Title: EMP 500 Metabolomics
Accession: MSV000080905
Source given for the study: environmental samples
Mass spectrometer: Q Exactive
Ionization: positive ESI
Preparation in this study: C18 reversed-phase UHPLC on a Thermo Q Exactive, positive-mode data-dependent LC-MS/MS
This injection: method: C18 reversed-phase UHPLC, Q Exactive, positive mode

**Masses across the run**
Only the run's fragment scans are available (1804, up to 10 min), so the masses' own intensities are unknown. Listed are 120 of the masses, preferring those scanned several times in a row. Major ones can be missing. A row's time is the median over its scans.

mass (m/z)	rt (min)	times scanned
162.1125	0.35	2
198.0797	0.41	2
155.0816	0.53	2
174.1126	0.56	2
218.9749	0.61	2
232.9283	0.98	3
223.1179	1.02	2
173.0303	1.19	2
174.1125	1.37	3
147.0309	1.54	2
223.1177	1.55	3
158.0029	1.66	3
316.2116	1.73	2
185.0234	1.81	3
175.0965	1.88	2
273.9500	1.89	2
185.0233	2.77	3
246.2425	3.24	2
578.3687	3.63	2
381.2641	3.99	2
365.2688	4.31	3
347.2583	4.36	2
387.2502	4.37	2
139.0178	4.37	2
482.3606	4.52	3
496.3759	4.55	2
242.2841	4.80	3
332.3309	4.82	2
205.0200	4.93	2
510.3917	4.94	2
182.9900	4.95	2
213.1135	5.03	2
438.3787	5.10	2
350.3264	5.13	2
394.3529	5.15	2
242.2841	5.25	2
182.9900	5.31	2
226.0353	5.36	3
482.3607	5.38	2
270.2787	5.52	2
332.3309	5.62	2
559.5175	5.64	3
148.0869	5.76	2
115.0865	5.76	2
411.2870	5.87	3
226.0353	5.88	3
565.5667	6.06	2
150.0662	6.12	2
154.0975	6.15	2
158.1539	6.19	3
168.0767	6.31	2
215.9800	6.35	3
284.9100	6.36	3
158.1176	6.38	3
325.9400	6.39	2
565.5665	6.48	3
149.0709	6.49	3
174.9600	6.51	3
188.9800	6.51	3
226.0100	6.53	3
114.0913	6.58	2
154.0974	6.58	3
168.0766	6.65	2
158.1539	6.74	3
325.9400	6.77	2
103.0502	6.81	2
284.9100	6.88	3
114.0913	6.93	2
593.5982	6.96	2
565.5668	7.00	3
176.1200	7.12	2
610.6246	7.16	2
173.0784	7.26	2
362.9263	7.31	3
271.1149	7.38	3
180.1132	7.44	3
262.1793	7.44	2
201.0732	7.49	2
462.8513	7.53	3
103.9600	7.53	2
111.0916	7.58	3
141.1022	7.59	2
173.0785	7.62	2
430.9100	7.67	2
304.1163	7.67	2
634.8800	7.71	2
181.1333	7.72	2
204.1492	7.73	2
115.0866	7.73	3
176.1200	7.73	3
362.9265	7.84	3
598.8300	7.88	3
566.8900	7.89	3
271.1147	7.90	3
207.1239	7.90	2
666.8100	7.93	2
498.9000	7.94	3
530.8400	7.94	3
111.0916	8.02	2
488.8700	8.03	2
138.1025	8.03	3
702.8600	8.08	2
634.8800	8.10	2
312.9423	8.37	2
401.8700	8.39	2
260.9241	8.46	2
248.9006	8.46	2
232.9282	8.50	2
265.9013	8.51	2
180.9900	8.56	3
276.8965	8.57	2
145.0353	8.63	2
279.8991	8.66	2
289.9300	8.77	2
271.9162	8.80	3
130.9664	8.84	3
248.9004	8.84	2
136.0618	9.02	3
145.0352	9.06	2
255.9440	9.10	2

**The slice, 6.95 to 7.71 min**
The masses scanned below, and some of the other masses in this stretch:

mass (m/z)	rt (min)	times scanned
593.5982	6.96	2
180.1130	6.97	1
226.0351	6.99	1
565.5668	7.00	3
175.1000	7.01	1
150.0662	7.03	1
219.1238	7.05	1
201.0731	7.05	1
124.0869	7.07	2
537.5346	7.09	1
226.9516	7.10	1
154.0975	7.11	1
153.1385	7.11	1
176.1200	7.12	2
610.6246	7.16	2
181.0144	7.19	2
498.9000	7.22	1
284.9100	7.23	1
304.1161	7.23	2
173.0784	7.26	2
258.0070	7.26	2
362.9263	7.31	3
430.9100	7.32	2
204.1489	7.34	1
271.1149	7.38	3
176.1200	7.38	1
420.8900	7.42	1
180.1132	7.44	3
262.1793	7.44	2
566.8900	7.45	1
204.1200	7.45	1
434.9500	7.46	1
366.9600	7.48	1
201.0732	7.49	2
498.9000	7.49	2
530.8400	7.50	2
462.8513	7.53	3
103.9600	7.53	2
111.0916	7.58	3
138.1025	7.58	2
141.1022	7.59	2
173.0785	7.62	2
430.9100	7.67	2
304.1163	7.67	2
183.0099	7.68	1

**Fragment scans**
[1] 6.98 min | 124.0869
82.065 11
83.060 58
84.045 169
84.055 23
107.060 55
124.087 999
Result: Ion formula C6H10N3+; adduct and structure open.

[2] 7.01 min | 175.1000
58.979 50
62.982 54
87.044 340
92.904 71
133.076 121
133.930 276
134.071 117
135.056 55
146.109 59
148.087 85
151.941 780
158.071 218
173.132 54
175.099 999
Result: No confident formula. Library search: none.

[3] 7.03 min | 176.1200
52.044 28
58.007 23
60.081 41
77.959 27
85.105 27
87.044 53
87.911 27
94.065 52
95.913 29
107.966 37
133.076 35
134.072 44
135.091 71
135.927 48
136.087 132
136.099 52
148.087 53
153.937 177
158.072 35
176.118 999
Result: Ion formula C10H14N3+; adduct and structure open.

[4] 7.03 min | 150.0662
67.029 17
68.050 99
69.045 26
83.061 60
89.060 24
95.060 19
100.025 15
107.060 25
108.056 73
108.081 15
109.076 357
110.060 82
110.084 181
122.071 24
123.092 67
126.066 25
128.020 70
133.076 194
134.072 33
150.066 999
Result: Best ion formula, uncertain: C7H8N3O+.

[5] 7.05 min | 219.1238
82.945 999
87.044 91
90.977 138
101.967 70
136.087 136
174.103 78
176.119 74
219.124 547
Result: Best ion formula, uncertain: C11H15N4O+. Another ion of the same compound would help confirm this.

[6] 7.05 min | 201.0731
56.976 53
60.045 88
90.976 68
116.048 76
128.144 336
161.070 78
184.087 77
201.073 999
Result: No confident formula. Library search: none.

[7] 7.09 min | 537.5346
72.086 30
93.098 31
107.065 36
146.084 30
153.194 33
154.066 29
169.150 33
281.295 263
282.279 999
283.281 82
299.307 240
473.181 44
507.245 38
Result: Tentatively N-[2-(hexadecanoylamino)ethyl]hexadecanamide, CCCCCCCCCCCCCCCC(=O)NCCNC(=O)CCCCCCCCCCCCCCC or a related isomer (C34H68N2O2, [M+H]+). Estimated probability 0.67. Likely class: Fatty Acyls.
Assigned peaks:
  m/z 281.295 C18H37N2+
  m/z 282.279 C18H36NO+
  m/z 299.307 C18H39N2O+

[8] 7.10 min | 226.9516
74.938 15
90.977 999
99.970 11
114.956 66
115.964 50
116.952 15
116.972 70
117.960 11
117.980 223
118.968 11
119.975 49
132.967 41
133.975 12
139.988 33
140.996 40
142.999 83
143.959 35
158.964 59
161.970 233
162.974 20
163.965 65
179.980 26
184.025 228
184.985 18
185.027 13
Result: Reads as salt cluster ion. Estimated probability 0.80.

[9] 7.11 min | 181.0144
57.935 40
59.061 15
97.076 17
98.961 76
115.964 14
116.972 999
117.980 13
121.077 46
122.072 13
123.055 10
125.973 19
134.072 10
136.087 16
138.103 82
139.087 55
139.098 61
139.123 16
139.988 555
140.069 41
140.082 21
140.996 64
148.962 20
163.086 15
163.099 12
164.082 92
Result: Likely nickel adduct ion: NiC6H9N3+. Estimated probability 0.54.

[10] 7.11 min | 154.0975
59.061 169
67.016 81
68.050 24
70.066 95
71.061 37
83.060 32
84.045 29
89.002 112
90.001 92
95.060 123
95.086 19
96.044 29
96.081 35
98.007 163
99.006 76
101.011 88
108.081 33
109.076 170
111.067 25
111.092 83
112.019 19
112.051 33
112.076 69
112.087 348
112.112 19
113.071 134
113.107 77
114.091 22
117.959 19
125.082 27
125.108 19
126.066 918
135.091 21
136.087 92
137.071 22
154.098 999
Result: Ion C7H12N3O+, likely [M+H]+ of C7H11N3O; structure open. Estimated probability 0.86.
Candidates for C7H11N3O [M+H]+, with the chance of each:
  N-Acetylhistamine, CC(=O)NCCc1c[nH]cn1, p=34%
  something else, p=66%
Assigned peaks:
  m/z 59.061 C2H7N2+
  m/z 70.066 C4H8N+
  m/z 95.060 C5H7N2+
  m/z 109.076 C6H9N2+
  m/z 111.092 C6H11N2+
  m/z 112.076 C6H10NO+
  m/z 112.087 C5H10N3+
  m/z 113.071 C5H9N2O+
  m/z 126.066 C5H8N3O+
  m/z 136.087 C7H10N3+
  m/z 154.098 C7H12N3O+ (precursor)

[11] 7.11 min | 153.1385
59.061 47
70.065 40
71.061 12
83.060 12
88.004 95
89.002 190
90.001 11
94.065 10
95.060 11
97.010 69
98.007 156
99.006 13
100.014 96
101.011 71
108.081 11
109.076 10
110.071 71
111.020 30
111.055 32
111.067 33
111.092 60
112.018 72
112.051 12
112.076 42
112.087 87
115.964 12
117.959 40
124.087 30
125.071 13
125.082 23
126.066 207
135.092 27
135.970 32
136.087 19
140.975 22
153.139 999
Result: Best ion formula, uncertain: C9H17N2+. This scan alone may not settle the call.

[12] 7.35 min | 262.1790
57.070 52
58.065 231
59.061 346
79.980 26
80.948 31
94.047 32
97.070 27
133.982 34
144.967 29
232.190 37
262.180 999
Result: Best ion formula, uncertain: C16H24NO2+. This scan alone may not settle the call.

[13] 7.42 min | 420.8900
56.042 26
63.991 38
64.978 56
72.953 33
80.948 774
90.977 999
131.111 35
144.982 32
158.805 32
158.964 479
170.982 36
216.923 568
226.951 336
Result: Reads as inorganic or metal-containing ion. Estimated probability 0.80.

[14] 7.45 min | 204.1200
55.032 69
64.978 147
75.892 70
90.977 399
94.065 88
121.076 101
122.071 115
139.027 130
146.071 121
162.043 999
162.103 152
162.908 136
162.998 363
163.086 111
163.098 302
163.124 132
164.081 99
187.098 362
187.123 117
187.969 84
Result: Low-mass fragments fit 122.071 C6H8N3+, 121.076 C7H9N2+. No confident formula. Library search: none.

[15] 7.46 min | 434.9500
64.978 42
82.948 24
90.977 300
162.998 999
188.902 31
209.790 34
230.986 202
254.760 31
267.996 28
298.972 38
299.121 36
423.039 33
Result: Reads as inorganic or metal-containing ion. Estimated probability 0.80.

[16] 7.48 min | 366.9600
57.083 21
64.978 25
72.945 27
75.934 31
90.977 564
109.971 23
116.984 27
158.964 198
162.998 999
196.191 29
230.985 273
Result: Reads as inorganic or metal-containing ion. Estimated probability 0.80.

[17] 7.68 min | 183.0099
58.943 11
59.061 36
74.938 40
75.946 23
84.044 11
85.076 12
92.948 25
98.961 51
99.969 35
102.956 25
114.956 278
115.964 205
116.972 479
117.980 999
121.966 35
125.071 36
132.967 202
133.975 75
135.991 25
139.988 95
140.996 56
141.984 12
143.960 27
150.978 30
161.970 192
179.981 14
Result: Reads as inorganic or metal-containing ion. Estimated probability 0.80.

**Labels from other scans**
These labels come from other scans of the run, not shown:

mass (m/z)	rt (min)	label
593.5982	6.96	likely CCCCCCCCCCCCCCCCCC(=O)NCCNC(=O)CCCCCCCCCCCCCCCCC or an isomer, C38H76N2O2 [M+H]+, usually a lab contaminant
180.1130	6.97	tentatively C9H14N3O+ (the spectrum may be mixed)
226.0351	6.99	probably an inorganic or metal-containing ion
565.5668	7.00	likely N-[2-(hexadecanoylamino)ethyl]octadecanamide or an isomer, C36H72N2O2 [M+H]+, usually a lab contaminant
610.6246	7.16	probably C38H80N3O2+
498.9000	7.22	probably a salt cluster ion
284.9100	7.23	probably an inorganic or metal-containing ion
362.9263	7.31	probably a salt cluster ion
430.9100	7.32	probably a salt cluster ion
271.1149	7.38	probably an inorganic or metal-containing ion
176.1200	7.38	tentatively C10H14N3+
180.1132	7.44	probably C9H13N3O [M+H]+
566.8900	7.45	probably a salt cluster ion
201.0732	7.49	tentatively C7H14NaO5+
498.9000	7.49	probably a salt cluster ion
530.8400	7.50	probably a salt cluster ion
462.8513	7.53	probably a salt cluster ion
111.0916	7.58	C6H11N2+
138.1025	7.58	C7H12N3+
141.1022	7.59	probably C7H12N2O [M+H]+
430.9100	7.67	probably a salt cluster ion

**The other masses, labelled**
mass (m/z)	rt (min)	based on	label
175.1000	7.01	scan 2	unassigned
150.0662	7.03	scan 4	tentatively C7H8N3O+
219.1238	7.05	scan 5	tentatively C11H15N4O+
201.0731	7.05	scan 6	unassigned
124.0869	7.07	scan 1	probably C6H10N3+
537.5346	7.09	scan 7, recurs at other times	tentatively N-[2-(hexadecanoylamino)ethyl]hexadecanamide or an isomer, C34H68N2O2 [M+H]+, usually a lab contaminant (perhaps background, or a peak's tail)
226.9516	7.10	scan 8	probably a salt cluster ion
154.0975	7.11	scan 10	probably C7H11N3O [M+H]+
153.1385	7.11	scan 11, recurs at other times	tentatively C9H17N2+ (perhaps background, or a peak's tail)
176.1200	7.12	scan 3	probably C10H14N3+
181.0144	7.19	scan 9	probably a nickel adduct ion
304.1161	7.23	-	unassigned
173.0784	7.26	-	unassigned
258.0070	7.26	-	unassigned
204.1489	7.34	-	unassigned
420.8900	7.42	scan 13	probably an inorganic or metal-containing ion
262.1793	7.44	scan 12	tentatively C16H24NO2+
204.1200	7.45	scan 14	unassigned
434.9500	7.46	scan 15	probably an inorganic or metal-containing ion
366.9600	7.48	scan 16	probably an inorganic or metal-containing ion
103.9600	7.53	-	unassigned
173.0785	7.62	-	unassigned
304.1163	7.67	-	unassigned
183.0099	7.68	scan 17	probably an inorganic or metal-containing ion